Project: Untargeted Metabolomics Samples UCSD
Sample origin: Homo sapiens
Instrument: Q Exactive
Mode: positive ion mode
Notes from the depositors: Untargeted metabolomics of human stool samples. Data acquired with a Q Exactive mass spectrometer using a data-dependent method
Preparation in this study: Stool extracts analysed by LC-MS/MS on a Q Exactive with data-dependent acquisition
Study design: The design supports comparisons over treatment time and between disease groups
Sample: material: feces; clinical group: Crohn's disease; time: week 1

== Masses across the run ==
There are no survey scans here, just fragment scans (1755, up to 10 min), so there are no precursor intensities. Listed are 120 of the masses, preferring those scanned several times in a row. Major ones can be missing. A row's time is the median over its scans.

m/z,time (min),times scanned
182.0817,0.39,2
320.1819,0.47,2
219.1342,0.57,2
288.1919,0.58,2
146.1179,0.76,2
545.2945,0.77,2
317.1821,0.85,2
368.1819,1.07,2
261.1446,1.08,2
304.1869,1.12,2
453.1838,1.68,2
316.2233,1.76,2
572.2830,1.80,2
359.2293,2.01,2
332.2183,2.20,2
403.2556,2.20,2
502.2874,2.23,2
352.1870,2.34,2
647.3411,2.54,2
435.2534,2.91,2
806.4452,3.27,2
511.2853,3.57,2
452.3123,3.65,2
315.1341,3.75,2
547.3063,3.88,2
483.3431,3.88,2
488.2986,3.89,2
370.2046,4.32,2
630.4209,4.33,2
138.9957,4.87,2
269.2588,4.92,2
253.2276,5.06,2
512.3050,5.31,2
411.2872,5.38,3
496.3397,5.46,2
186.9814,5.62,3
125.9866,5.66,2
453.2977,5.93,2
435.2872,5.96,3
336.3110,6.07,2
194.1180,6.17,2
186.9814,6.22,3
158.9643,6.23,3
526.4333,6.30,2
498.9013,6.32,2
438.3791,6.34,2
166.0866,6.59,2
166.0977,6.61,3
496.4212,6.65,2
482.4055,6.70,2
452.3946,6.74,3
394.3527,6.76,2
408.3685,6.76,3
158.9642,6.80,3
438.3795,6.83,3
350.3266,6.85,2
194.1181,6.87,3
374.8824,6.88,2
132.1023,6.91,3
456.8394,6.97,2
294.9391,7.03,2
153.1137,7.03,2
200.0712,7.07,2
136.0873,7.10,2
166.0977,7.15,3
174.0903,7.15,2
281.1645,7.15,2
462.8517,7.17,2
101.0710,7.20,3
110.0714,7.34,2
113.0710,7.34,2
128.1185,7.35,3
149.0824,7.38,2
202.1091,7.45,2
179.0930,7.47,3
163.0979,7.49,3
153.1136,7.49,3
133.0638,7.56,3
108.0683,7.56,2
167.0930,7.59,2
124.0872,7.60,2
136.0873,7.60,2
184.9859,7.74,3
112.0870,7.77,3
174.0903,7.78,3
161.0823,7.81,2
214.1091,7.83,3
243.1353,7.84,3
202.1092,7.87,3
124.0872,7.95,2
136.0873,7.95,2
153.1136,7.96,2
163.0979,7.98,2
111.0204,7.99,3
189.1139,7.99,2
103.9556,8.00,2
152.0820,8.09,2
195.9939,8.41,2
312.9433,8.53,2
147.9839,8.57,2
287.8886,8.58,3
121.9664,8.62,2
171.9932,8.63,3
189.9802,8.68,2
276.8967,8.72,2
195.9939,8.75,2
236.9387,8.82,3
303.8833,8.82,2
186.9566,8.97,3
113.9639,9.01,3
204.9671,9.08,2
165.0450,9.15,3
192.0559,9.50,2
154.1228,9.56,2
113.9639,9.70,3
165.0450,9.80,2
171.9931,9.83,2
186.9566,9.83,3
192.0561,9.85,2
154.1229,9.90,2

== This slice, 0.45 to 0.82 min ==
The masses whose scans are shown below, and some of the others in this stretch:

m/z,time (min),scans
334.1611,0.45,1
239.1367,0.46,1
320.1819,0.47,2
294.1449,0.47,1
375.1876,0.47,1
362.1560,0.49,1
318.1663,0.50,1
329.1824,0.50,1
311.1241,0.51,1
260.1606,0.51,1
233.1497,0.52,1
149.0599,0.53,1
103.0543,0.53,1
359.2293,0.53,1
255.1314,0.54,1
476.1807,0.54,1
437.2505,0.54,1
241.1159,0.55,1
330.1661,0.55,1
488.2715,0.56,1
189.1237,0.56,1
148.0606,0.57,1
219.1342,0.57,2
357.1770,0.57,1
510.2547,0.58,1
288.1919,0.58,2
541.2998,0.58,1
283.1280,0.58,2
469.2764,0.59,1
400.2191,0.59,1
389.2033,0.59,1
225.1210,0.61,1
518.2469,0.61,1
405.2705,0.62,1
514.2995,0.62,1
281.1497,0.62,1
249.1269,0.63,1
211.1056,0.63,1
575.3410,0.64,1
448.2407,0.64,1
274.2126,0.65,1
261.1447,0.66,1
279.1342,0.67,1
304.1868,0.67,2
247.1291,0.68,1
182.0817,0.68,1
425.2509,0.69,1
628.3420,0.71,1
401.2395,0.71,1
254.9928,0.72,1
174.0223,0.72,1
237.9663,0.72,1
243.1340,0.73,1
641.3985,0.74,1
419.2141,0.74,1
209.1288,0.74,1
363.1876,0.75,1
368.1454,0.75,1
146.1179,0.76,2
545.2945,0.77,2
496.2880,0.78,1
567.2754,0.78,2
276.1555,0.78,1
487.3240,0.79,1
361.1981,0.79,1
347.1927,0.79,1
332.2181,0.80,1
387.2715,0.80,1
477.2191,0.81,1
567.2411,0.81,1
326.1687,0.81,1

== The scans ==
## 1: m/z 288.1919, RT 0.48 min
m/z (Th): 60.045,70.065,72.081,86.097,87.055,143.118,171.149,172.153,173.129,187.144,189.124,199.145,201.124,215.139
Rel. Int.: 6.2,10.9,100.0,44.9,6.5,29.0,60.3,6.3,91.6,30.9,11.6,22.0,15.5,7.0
C13H26N3O4+; most likely C13H25N3O4 as [M+H]+. No structure assigned. Estimated probability 0.97.
Peak assignments: 215.139 C10H19N2O3+ (loss of C3H7NO) | 201.124 C9H17N2O3+ (loss of C4H9NO) | 199.145 C10H19N2O2+ (loss of C3H7NO2) | 189.124 C8H17N2O3+ (loss of C5H9NO) | 187.144 C9H19N2O2+ | 173.129 C8H17N2O2+ | 171.149 C9H19N2O+ | 143.118 C7H15N2O+ | 87.055 C3H7N2O+ | 86.097 C5H12N+ | 72.081 C4H10N+ | 70.065 C4H8N+ | 60.045 C2H6NO+

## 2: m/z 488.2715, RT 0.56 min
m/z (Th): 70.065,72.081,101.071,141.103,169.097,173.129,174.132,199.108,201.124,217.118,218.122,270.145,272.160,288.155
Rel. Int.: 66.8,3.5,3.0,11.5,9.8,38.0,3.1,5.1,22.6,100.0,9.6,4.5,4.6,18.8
C21H38N5O8+; most likely C21H37N5O8 as [M+H]+. No structure assigned. Estimated probability 0.99.
Peak assignments: 288.155 C12H22N3O5+ | 272.160 C12H22N3O4+ | 270.145 C12H20N3O4+ | 217.118 C9H17N2O4+ | 201.124 C9H17N2O3+ | 199.108 C9H15N2O3+ | 173.129 C8H17N2O2+ | 169.097 C8H13N2O2+ | 141.103 C7H13N2O+ | 70.065 C4H8N+

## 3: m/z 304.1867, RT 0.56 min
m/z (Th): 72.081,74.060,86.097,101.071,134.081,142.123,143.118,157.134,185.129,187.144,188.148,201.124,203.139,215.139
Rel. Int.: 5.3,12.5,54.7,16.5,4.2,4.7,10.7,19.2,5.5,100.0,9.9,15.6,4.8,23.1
C13H26N3O5+; most likely C13H25N3O5 as [M+H]+. No structure assigned. Estimated probability 0.96.
Chance of each structure for C13H25N3O5 [M+H]+: Leu-Ala-Thr, CC(C)CC(N)C(=O)NC(C)C(=O)NC(C(=O)O)C(C)O, p=0.11 | not listed, p=0.89
Peak assignments: 215.139 C10H19N2O3+ (loss of C3H7NO2) | 203.139 C9H19N2O3+ | 201.124 C9H17N2O3+ | 187.144 C9H19N2O2+ | 185.129 C9H17N2O2+ | 157.134 C8H17N2O+ | 143.118 C7H15N2O+ | 142.123 C8H16NO+ | 134.081 C5H12NO3+ | 101.071 C4H9N2O+ | 86.097 C5H12N+ | 74.060 C3H8NO+ | 72.081 C4H10N+

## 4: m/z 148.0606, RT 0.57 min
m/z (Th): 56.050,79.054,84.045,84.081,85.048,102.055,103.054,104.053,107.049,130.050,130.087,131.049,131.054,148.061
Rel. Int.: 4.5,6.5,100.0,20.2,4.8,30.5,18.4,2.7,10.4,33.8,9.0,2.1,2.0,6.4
C5H9NO4, seen as [M+H]+; assigned to glutamic acid, NC(CCC(=O)O)C(=O)O. Estimated probability 0.98. Likely class: Carboxylic acids and derivatives.
Chance of each structure for C5H9NO4 [M+H]+: glutamic acid, NC(CCC(=O)O)C(=O)O, p=0.98 | not listed, p=0.02
Peak assignments: 148.061 precursor | 130.050 C5H8NO3+ (loss of H2O) | 102.055 C4H8NO2+ (loss of CH2O2) | 84.045 C4H6NO+ (loss of CH2O2 + H2O) | 56.050 C3H6N+ (loss of C2H4O4)

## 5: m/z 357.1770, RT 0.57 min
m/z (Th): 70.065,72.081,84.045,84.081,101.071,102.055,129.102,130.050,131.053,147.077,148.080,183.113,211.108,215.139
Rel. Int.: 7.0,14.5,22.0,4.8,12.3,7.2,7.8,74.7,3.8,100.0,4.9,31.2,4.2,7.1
C15H25N4O6+; most likely C15H24N4O6 as [M+H]+. No structure assigned. Estimated probability 0.89.
Chance of each structure: CC(C)C(NC(=O)C1CCC(=O)N1)C(=O)NC(CCC(N)=O)C(=O)O as [M+H]+ (in silico), p=0.15 | Glu-Val-Gln, CC(C)C(NC(=O)C(N)CCC(=O)O)C(=O)NC(CCC(N)=O)C(=O)O as [M+H-H2O]+, p=0.08 | not listed, p=0.77
Peak assignments: 215.139 C10H19N2O3+ | 211.108 C10H15N2O3+ | 183.113 C9H15N2O2+ | 147.077 C5H11N2O3+ | 130.050 C5H8NO3+ | 129.102 C6H13N2O+ | 102.055 C4H8NO2+ | 101.071 C4H9N2O+ | 84.081 C5H10N+ | 84.045 C4H6NO+ | 72.081 C4H10N+ | 70.065 C4H8N+

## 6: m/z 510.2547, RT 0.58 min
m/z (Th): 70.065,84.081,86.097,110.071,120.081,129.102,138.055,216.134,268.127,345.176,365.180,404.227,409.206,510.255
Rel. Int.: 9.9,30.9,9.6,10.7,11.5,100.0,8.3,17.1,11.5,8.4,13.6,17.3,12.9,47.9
Appears at about the same time as scan 2, and the two masses fit one molecule, C21H37N5O8, as [M+H]+ there and [M+Na]+ here. So this ion is probably C21H37N5NaO8+.
Peak assignments: 510.255 precursor | 409.206 C17H30N4NaO6+ | 365.180 C15H26N4NaO5+ | 268.127 C10H19N3NaO4+ | 216.134 C9H18N3O3+ | 138.055 C7H8NO2+ | 129.102 C6H13N2O+ | 120.081 C8H10N+ | 110.071 C5H8N3+ | 86.097 C5H12N+ | 84.081 C5H10N+ | 70.065 C4H8N+

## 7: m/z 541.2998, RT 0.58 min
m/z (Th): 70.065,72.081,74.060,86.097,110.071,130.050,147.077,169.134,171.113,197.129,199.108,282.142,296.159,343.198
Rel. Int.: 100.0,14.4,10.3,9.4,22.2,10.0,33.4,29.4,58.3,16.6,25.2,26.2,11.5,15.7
Low-mass fragments fit 171.113 C8H15N2O2+, 169.134 C9H17N2O+, 147.077 C5H11N2O3+, 130.050 C5H8NO3+, 110.071 C5H8N3+, 86.097 C5H12N+, 74.060 C3H8NO+, 72.081 C4H10N+, 70.065 C4H8N+. No confident formula. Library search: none.

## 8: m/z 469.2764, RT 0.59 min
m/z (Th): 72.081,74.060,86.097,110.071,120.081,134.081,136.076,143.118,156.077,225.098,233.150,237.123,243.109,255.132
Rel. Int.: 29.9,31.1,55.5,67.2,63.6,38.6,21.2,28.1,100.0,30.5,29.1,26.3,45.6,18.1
C21H37N6O6+; most likely C21H36N6O6 as [M+H]+. No structure assigned. Estimated probability 0.90. Likely class: Polypeptides.
Peak assignments: 243.109 C9H15N4O4+ | 237.123 C12H17N2O3+ | 233.150 C10H21N2O4+ | 225.098 C9H13N4O3+ | 156.077 C6H10N3O2+ | 143.118 C7H15N2O+ | 136.076 C8H10NO+ | 134.081 C5H12NO3+ | 120.081 C8H10N+ | 110.071 C5H8N3+ | 86.097 C5H12N+ | 74.060 C3H8NO+ | 72.081 C4H10N+

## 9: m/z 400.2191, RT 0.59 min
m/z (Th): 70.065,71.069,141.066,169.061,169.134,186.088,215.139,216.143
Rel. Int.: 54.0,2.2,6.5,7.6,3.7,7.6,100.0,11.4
C17H30N5O6+; most likely C17H29N5O6 as [M+H]+. No structure assigned. Estimated probability 0.99.
Peak assignments: 215.139 C10H19N2O3+ | 186.088 C7H12N3O3+ | 169.061 C7H9N2O3+ | 141.066 C6H9N2O2+ | 70.065 C4H8N+

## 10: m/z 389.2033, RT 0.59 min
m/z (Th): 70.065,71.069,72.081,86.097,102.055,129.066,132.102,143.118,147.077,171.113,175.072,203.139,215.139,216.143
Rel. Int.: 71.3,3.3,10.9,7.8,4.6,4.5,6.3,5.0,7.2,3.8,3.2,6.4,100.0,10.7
C16H29N4O7+; most likely C16H28N4O7 as [M+H]+. No structure assigned. Estimated probability 0.86.
Chance of each structure for C16H28N4O7 [M+H]+: CC(C)C(NC(=O)C1CCCN1C(=O)C(CO)NC(=O)C(N)CO)C(=O)O (in silico), p=0.17 | CC(C)C(NC(=O)C1CCCN1)C(=O)NC(CO)C(=O)NC(CO)C(=O)O (in silico), p=0.03 | not listed, p=0.80
Peak assignments: 215.139 C10H19N2O3+ | 203.139 C9H19N2O3+ | 147.077 C5H11N2O3+ | 143.118 C7H15N2O+ | 132.102 C6H14NO2+ | 129.066 C5H9N2O2+ | 102.055 C4H8NO2+ | 86.097 C5H12N+ | 72.081 C4H10N+ | 70.065 C4H8N+

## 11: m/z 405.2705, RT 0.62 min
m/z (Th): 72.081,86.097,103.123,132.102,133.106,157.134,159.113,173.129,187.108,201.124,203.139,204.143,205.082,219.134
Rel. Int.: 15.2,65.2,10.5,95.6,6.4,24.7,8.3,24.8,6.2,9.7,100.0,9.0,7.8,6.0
Composition C18H37N4O6+; not identified further. Estimated probability 0.93.
Peak assignments: 219.134 C9H19N2O4+ | 205.082 C7H13N2O5+ | 203.139 C9H19N2O3+ | 201.124 C9H17N2O3+ | 187.108 C8H15N2O3+ | 173.129 C8H17N2O2+ | 159.113 C7H15N2O2+ | 157.134 C8H17N2O+ | 132.102 C6H14NO2+ | 103.123 C5H15N2+ | 86.097 C5H12N+ | 72.081 C4H10N+

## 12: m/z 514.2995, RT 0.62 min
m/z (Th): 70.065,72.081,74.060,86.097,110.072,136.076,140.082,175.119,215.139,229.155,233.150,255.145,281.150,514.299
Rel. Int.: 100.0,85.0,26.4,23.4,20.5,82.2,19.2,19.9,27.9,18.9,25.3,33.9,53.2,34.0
Low-mass fragments fit 140.082 C6H10N3O+, 136.076 C8H10NO+, 110.072 C5H8N3+, 86.097 C5H12N+, 74.060 C3H8NO+, 72.081 C4H10N+, 70.065 C4H8N+. No confident formula. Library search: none.

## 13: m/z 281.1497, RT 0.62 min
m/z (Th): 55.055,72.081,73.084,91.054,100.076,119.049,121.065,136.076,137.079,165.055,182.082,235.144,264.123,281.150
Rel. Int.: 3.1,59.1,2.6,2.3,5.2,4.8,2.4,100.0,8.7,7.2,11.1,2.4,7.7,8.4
Composition C14H21N2O4+; not identified further. Estimated probability 1.00.
Peak assignments: 281.150 precursor | 264.123 C14H18NO4+ (loss of NH3) | 182.082 C9H12NO3+ (loss of C5H9NO) | 165.055 C9H9O3+ | 136.076 C8H10NO+ | 119.049 C8H7O+ | 100.076 C5H10NO+ | 72.081 C4H10N+

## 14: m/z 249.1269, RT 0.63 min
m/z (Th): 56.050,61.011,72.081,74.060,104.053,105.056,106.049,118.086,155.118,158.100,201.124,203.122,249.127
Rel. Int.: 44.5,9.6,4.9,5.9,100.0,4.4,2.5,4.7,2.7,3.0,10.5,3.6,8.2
C10H20N2O3S, seen as [M+H]+. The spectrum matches met-val, CSCCC(N)C(=O)NC(C(=O)O)C(C)C (MSI level 2). Stereochemistry is not determined.
Peak assignments: 249.127 precursor | 203.122 C9H19N2OS+ (loss of CH2O2) | 201.124 C9H17N2O3+ (loss of CH4S) | 158.100 C8H16NS+ (loss of C2H5NO3) | 155.118 C8H15N2O+ (loss of C2H6O2S) | 118.086 C5H12NO2+ from *NC(C(=O)O)C(C)C | 104.053 C4H10NS+ from *C(N)CCSC | 74.060 C3H8NO+ | 72.081 C4H10N+ valine immonium | 61.011 C2H5S+ | 56.050 C3H6N+

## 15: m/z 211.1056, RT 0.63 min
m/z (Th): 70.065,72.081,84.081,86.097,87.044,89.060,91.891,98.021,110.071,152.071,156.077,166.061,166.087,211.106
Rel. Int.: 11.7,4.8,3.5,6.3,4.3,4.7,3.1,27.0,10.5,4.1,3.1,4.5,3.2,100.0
C8H16N2NaO3+; most likely C8H16N2O3 as [M+Na]+. No structure assigned. Estimated probability 0.91. Likely class: Carboxylic acids and derivatives.
Peak assignments: 211.106 precursor | 152.071 C8H10NO2+ | 98.021 C2H5NNaO2+ | 89.060 C4H9O2+ | 87.044 C4H7O2+ | 86.097 C5H12N+ | 84.081 C5H10N+ | 72.081 C4H10N+ | 70.065 C4H8N+

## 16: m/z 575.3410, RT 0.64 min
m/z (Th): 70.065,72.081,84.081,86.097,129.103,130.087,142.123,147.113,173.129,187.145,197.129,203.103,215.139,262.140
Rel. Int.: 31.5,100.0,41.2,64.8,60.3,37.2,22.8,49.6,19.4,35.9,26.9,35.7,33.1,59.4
C25H47N6O9+; most likely C25H46N6O9 as [M+H]+. No structure assigned. Estimated probability 0.99.
Peak assignments: 262.140 C10H20N3O5+ | 215.139 C10H19N2O3+ | 203.103 C8H15N2O4+ | 197.129 C10H17N2O2+ | 187.145 C9H19N2O2+ | 173.129 C8H17N2O2+ | 147.113 C6H15N2O2+ | 142.123 C8H16NO+ | 130.087 C6H12NO2+ | 129.103 C6H13N2O+ | 86.097 C5H12N+ | 84.081 C5H10N+ | 72.081 C4H10N+ | 70.065 C4H8N+

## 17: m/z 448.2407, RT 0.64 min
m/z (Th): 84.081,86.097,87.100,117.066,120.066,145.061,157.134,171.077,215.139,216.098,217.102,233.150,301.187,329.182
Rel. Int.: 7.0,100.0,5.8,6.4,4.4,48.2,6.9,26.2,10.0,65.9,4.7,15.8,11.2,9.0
C18H34N5O8+; most likely C18H33N5O8 as [M+H]+. No structure assigned. Estimated probability 1.00.
Peak assignments: 329.182 C14H25N4O5+ | 301.187 C13H25N4O4+ | 233.150 C10H21N2O4+ | 216.098 C8H14N3O4+ | 215.139 C10H19N2O3+ | 171.077 C7H11N2O3+ | 157.134 C8H17N2O+ | 145.061 C5H9N2O3+ | 120.066 C4H10NO3+ | 117.066 C4H9N2O2+ | 86.097 C5H12N+ | 84.081 C5H10N+

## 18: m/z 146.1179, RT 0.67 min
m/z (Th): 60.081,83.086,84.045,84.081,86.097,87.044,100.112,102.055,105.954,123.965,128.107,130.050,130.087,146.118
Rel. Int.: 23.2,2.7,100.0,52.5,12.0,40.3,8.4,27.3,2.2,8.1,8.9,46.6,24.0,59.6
Composition C7H16NO2+; not identified further. Estimated probability 1.00.
Peak assignments: 146.118 precursor | 130.087 C6H12NO2+ (loss of CH4) | 128.107 C7H14NO+ (loss of H2O) | 102.055 C4H8NO2+ (loss of C3H8) | 100.112 C6H14N+ (loss of CH2O2) | 87.044 C4H7O2+ (loss of C3H9N) | 86.097 C5H12N+ (loss of C2H4O2) | 84.081 C5H10N+ (loss of C2H6O2) | 84.045 C4H6NO+ | 60.081 C3H10N+ (loss of C4H6O2)

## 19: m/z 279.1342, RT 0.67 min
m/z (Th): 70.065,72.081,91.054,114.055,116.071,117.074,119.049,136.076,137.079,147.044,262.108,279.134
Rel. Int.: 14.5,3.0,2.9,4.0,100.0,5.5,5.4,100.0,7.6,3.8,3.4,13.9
C14H18N2O4, seen as [M+H]+. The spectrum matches tyrosyl-proline, NC(Cc1ccc(O)cc1)C(=O)N1CCCC1C(=O)O (MSI level 2).
Peak assignments: 279.134 precursor | 262.108 C14H16NO4+ (loss of NH3) | 147.044 C9H7O2+ | 136.076 C8H10NO+ tyrosine immonium | 119.049 C8H7O+ | 116.071 C5H10NO2+ from *N1CCCC1C(=O)O | 114.055 C5H8NO2+ from *N1CCCC1C(=O)O | 91.054 C7H7+ benzyl/tropylium | 72.081 C4H10N+ | 70.065 C4H8N+ pyrrolinium (proline/pyrrolidine immonium)

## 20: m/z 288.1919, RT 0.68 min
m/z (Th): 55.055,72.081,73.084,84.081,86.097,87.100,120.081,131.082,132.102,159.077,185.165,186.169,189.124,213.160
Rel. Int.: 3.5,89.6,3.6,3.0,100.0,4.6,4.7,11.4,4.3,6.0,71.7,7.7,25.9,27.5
[M+H]+ of C13H25N3O4; a weak lead is Ile-Val-Gly, CCC(C)C(N)C(=O)NC(C(=O)NCC(=O)O)C(C)C or something close to it. Estimated probability 0.51. Likely class: Polypeptides.
Chance of each structure for C13H25N3O4 [M+H]+: Ile-Val-Gly, CCC(C)C(N)C(=O)NC(C(=O)NCC(=O)O)C(C)C, p=0.43 | Val-Ile-Gly, CCC(C)C(NC(=O)C(N)C(C)C)C(=O)NCC(=O)O, p=0.04 | not listed, p=0.53
Peak assignments: 213.160 C11H21N2O2+ (loss of C2H5NO2) | 189.124 C8H17N2O3+ (loss of C5H9NO) | 185.165 C10H21N2O+ | 159.077 C6H11N2O3+ | 132.102 C6H14NO2+ | 131.082 C5H11N2O2+ | 120.081 C8H10N+ | 86.097 C5H12N+ | 72.081 C4H10N+

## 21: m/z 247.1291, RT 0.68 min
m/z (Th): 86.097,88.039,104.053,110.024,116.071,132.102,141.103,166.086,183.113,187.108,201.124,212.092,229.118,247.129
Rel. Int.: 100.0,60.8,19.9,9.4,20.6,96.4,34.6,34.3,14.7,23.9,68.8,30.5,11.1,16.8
C10H19N2O5+; most likely C10H18N2O5 as [M+H]+. No structure assigned. Estimated probability 0.97.
Peak assignments: 247.129 precursor | 229.118 C10H17N2O4+ (loss of H2O) | 212.092 C10H14NO4+ (loss of H2O + NH3) | 201.124 C9H17N2O3+ (loss of CH2O2) | 187.108 C8H15N2O3+ (loss of C2H4O2) | 183.113 C9H15N2O2+ (loss of CH2O2 + H2O) | 166.086 C9H12NO2+ | 141.103 C7H13N2O+ | 132.102 C6H14NO2+ | 116.071 C5H10NO2+ | 110.024 C5H4NO2+ | 88.039 C3H6NO2+ | 86.097 C5H12N+

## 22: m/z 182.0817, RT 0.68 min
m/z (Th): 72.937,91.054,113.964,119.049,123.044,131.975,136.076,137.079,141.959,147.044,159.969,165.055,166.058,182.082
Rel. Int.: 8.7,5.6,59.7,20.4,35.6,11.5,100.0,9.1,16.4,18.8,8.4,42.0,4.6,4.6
C9H11NO3, seen as [M+H]+; assigned to Tyrosine, NC(Cc1ccc(O)cc1)C(=O)O. Estimated probability 0.95. Likely class: Carboxylic acids and derivatives.
Chance of each structure for C9H11NO3 [M+H]+: Tyrosine, NC(Cc1ccc(O)cc1)C(=O)O, p=0.95 | not listed, p=0.05
Peak assignments: 182.082 precursor | 165.055 C9H9O3+ (loss of NH3) | 147.044 C9H7O2+ (loss of H2O + NH3) | 136.076 C8H10NO+ tyrosine immonium | 123.044 C7H7O2+ (loss of C2H5NO) | 119.049 C8H7O+ (loss of CH5NO2) | 91.054 C7H7+ benzyl/tropylium

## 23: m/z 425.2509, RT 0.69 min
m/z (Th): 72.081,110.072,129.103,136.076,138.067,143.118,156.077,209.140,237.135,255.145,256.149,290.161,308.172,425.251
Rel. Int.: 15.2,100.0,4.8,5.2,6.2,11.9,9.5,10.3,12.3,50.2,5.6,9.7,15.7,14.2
C19H33N6O5+; most likely C19H32N6O5 as [M+H]+. No structure assigned. Estimated probability 0.99.
Peak assignments: 425.251 precursor | 308.172 C14H22N5O3+ | 290.161 C14H20N5O2+ | 255.145 C11H19N4O3+ | 237.135 C11H17N4O2+ | 209.140 C10H17N4O+ | 156.077 C6H10N3O2+ | 143.118 C7H15N2O+ | 138.067 C6H8N3O+ | 136.076 C8H10NO+ | 129.103 C6H13N2O+ | 110.072 C5H8N3+ | 72.081 C4H10N+

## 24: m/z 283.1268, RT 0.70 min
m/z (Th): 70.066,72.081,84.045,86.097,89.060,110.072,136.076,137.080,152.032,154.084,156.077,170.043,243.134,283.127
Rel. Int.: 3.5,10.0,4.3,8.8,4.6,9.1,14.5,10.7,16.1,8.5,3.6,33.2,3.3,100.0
C11H20N2NaO5+; most likely C11H20N2O5 as [M+Na]+. No structure assigned. This scan alone may not settle the call. Estimated probability 0.70.
Peak assignments: 283.127 precursor | 243.134 C11H19N2O4+ (loss of HNaO) | 170.043 C5H9NNaO4+ | 154.084 C6H13NNaO2+ | 152.032 C5H7NNaO3+ | 136.076 C8H10NO+ | 89.060 C4H9O2+ | 86.097 C5H12N+ | 84.045 C4H6NO+ | 72.081 C4H10N+ | 70.066 C4H8N+

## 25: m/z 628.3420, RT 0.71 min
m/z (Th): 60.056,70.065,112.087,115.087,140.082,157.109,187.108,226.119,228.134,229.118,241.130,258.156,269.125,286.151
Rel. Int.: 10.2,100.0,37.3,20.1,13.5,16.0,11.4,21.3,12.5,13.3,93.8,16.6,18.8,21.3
Low-mass fragments fit 157.109 C6H13N4O+, 140.082 C6H10N3O+, 115.087 C5H11N2O+, 112.087 C5H10N3+, 70.065 C4H8N+. Candidate ion formulas, none certain: C26H46N9O9+ 0.17. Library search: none.

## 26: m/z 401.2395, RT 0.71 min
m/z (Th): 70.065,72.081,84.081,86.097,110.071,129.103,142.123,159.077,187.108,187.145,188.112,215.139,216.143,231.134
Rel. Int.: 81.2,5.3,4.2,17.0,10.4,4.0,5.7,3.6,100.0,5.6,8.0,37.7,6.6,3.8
C18H33N4O6+; most likely C18H32N4O6 as [M+H]+. No structure assigned. Estimated probability 0.97.
Chance of each structure for C18H32N4O6 [M+H]+: CC(C)CC(N)C(=O)NC(C(=O)N1CCCC1C(=O)NC(C)C(=O)O)C(C)O (in silico), p=0.07 | CCC(C)C(N)C(=O)NC(C(=O)N1CCCC1C(=O)NC(C)C(=O)O)C(C)O (in silico), p=0.03 | not listed, p=0.90
Peak assignments: 215.139 C10H19N2O3+ | 187.145 C9H19N2O2+ | 187.108 C8H15N2O3+ | 142.123 C8H16NO+ | 129.103 C6H13N2O+ | 110.071 C5H8N3+ | 86.097 C5H12N+ | 84.081 C5H10N+ | 72.081 C4H10N+ | 70.065 C4H8N+

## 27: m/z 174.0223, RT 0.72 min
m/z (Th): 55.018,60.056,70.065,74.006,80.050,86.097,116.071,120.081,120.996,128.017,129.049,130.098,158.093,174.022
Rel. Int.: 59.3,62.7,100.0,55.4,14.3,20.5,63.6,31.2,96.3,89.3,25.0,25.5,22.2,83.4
C6H8NO3S+; most likely C6H7NO3S as [M+H]+. No structure assigned. Estimated probability 0.83.
Peak assignments: 174.022 precursor | 128.017 C5H6NOS+ (loss of CH2O2) | 120.996 C3H5O3S+ (loss of C3H3N) | 80.050 C5H6N+ (loss of CH2O3S) | 74.006 C2H4NS+ | 70.065 C4H8N+ | 55.018 C3H3O+

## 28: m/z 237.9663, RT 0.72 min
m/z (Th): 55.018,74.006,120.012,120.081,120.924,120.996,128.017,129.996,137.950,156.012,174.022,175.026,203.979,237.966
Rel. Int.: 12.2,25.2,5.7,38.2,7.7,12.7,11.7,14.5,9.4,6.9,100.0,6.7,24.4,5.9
Ion formula probably C6H8NO3S3+. Another ion of the same compound would help confirm this. Estimated probability 0.76.
Peak assignments: 237.966 precursor | 203.979 C6H6NO3S2+ (loss of H2S) | 174.022 C6H8NO3S+ (loss of S2) | 156.012 C6H6NO2S+ (loss of H2OS2) | 137.950 C2H4NS3+ | 129.996 C4H4NO2S+ | 128.017 C5H6NOS+ | 120.996 C3H5O3S+ | 120.012 C3H6NO2S+ | 74.006 C2H4NS+ | 55.018 C3H3O+

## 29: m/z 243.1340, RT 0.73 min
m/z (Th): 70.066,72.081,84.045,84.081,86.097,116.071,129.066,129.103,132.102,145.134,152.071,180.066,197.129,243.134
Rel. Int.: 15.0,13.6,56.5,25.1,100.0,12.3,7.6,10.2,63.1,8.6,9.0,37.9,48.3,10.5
Composition C11H19N2O4+; not identified further. Estimated probability 1.00.
Peak assignments: 243.134 precursor | 197.129 C10H17N2O2+ (loss of CH2O2) | 180.066 C9H10NO3+ | 152.071 C8H10NO2+ (loss of C3H9NO2) | 145.134 C7H17N2O+ (loss of C4H2O3) | 132.102 C6H14NO2+ | 129.103 C6H13N2O+ | 129.066 C5H9N2O2+ | 116.071 C5H10NO2+ | 86.097 C5H12N+ | 84.081 C5H10N+ | 84.045 C4H6NO+ | 72.081 C4H10N+ | 70.066 C4H8N+

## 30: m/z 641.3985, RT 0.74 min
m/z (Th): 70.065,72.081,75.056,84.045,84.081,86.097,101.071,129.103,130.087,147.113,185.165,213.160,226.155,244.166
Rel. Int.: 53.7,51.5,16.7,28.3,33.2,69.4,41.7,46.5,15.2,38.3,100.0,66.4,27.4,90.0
Low-mass fragments fit 147.113 C6H15N2O2+, 130.087 C6H12NO2+, 129.103 C6H13N2O+, 101.071 C4H9N2O+, 86.097 C5H12N+, 84.081 C5H10N+, 84.045 C4H6NO+, 75.056 C2H7N2O+, 72.081 C4H10N+, 70.065 C4H8N+. No confident formula. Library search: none.

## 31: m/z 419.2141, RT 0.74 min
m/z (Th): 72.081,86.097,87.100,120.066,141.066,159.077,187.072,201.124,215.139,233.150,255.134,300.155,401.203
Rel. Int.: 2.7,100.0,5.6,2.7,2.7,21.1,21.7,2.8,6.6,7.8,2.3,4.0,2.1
C17H31N4O8+; most likely C17H30N4O8 as [M+H]+. No structure assigned. Estimated probability 1.00. Likely class: Polypeptides.
Peak assignments: 233.150 C10H21N2O4+ | 215.139 C10H19N2O3+ | 187.072 C7H11N2O4+ | 159.077 C6H11N2O3+ | 86.097 C5H12N+

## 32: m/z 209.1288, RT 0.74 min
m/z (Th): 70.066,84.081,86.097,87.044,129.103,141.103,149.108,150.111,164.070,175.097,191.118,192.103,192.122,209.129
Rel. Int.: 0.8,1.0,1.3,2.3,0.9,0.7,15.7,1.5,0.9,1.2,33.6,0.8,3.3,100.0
Composition C11H17N2O2+; not identified further. Estimated probability 0.99.
Peak assignments: 209.129 precursor | 191.118 C11H15N2O+ (loss of H2O) | 149.108 C9H13N2+ (loss of C2H4O2) | 87.044 C4H7O2+

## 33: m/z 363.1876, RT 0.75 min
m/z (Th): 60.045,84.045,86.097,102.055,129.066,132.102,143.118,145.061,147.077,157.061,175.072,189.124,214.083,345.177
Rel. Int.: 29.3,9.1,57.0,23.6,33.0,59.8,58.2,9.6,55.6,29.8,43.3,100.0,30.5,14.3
C14H27N4O7+; most likely C14H26N4O7 as [M+H]+. No structure assigned. Estimated probability 1.00.
Chance of each structure for C14H26N4O7 [M+H]+: CC(C)CC(NC(=O)CNC(=O)C(CO)NC(=O)C(N)CO)C(=O)O (in silico), p=0.15 | not listed, p=0.85
Peak assignments: 345.177 C14H25N4O6+ (loss of H2O) | 214.083 C8H12N3O4+ | 189.124 C8H17N2O3+ | 175.072 C6H11N2O4+ | 157.061 C6H9N2O3+ | 147.077 C5H11N2O3+ | 145.061 C5H9N2O3+ | 143.118 C7H15N2O+ | 132.102 C6H14NO2+ | 129.066 C5H9N2O2+ | 102.055 C4H8NO2+ | 86.097 C5H12N+ | 84.045 C4H6NO+ | 60.045 C2H6NO+

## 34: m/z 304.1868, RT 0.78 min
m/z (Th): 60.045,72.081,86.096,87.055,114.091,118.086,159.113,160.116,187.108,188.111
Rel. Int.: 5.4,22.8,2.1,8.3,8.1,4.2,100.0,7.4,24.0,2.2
[M+H]+ of C13H25N3O5; a weak lead is Ser-Val-Val, CC(C)C(NC(=O)C(NC(=O)C(N)CO)C(C)C)C(=O)O or something close to it. Estimated probability 0.66.
Peak assignments: 187.108 C8H15N2O3+ | 159.113 C7H15N2O2+ | 118.086 C5H12NO2+ | 114.091 C6H12NO+ | 87.055 C3H7N2O+ | 72.081 C4H10N+ | 60.045 C2H6NO+

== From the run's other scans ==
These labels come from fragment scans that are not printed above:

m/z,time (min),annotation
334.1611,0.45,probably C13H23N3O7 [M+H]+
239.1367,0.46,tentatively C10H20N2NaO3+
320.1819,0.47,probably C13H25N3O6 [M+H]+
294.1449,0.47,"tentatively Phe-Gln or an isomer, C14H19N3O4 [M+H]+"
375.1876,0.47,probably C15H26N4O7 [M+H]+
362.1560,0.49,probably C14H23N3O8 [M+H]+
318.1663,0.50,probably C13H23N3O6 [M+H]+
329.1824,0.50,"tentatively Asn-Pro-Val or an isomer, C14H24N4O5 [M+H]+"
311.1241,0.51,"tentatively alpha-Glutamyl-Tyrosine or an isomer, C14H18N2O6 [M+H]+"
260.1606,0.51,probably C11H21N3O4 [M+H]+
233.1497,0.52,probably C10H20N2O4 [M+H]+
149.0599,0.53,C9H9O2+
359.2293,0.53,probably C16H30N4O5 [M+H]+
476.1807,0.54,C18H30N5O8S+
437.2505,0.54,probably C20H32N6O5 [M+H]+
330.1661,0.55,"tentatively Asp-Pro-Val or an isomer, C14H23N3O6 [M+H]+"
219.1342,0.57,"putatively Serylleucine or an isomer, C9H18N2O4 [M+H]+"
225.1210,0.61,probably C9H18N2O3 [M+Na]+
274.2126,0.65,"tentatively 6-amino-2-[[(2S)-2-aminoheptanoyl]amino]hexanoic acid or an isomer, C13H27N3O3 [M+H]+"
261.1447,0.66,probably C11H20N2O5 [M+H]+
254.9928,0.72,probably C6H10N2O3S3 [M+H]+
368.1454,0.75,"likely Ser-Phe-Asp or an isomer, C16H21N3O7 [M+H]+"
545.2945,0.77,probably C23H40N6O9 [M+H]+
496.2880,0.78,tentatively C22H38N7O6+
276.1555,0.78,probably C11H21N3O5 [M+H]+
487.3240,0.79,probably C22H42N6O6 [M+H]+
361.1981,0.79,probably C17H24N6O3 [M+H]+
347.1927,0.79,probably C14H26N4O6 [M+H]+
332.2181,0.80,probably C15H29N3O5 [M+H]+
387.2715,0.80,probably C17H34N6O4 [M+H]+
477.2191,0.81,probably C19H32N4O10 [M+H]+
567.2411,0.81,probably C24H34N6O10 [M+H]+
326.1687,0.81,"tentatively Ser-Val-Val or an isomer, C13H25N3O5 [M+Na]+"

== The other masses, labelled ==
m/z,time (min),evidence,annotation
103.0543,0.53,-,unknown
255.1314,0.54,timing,probably [M+Na]+ of the molecule that gives 233.1497 (C10H20N2O4)
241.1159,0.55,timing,probably [M+Na]+ of the molecule that gives 219.1342 (putatively Serylleucine or an isomer)
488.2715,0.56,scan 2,probably C21H37N5O8 [M+H]+
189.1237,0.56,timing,probably [M+H]+ of the molecule that gives 211.1056 (C8H16N2O3)
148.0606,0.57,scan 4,"glutamic acid, C5H9NO4 [M+H]+"
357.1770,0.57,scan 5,probably C15H24N4O6 [M+H]+
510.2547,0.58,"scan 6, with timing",probably [M+Na]+ of the molecule that gives 488.2715 (C21H37N5O8)
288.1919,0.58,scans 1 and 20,"tentatively Ile-Val-Gly or an isomer, C13H25N3O4 [M+H]+"
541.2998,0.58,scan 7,unknown
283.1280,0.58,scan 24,probably C11H20N2O5 [M+Na]+
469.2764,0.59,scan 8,probably C21H36N6O6 [M+H]+
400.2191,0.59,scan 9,probably C17H29N5O6 [M+H]+
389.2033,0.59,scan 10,probably C16H28N4O7 [M+H]+
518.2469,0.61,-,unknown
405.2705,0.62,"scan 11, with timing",probably [2M+H]+ of the molecule that gives 225.1210 (C9H18N2O3)
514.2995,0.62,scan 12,unknown
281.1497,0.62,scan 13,C14H21N2O4+
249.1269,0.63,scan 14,"putatively met-val, C10H20N2O3S [M+H]+"
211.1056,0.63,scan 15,probably C8H16N2O3 [M+Na]+
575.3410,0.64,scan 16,probably C25H46N6O9 [M+H]+
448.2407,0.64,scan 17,probably C18H33N5O8 [M+H]+
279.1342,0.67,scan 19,"putatively tyrosyl-proline, C14H18N2O4 [M+H]+"
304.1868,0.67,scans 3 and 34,"tentatively Ser-Val-Val or an isomer, C13H25N3O5 [M+H]+"
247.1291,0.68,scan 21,probably C10H18N2O5 [M+H]+
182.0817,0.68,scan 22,"Tyrosine, C9H11NO3 [M+H]+"
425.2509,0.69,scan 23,probably C19H32N6O5 [M+H]+
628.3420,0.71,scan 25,unknown
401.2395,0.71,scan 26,probably C18H32N4O6 [M+H]+
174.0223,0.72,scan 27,probably C6H7NO3S [M+H]+
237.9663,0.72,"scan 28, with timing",probably [M+H-NH3]+ of the molecule that gives 254.9928 (C6H10N2O3S3)
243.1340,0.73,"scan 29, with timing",probably [M+H-H2O]+ of the molecule that gives 261.1447 (C11H20N2O5)
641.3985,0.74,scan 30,unknown
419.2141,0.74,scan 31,probably C17H30N4O8 [M+H]+
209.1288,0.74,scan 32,C11H17N2O2+
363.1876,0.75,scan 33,probably C14H26N4O7 [M+H]+
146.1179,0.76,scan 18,C7H16NO2+
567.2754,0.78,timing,probably [M+Na]+ of the molecule that gives 545.2945 (C23H40N6O9)

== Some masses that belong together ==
- At 0.52 min, 2 masses probably come from one molecule, C10H20N2O4: 233.1497 [M+H]+ and 255.1314 [M+Na]+.
- At 0.56 min, 2 masses probably come from one molecule, C21H37N5O8: 488.2715 [M+H]+ and 510.2547 [M+Na]+.
- At 0.57 min, 2 masses probably come from one molecule, putatively Serylleucine or an isomer (C9H18N2O4): 219.1342 [M+H]+ and 241.1159 [M+Na]+.
- At 0.61 min, 2 masses probably come from one molecule, C9H18N2O3: 225.1210 [M+Na]+ and 405.2705 [2M+H]+.
- At 0.63 min, 2 masses probably come from one molecule, C8H16N2O3: 211.1056 [M+Na]+ and 189.1237 [M+H]+.
- At 0.66 min, 2 masses probably come from one molecule, C11H20N2O5: 261.1447 [M+H]+ and 243.1340 [M+H-H2O]+.
- At 0.72 min, 2 masses probably come from one molecule, C6H10N2O3S3: 254.9928 [M+H]+ and 237.9663 [M+H-NH3]+.
- At 0.77 min, 2 masses probably come from one molecule, C23H40N6O9: 545.2945 [M+H]+ and 567.2754 [M+Na]+.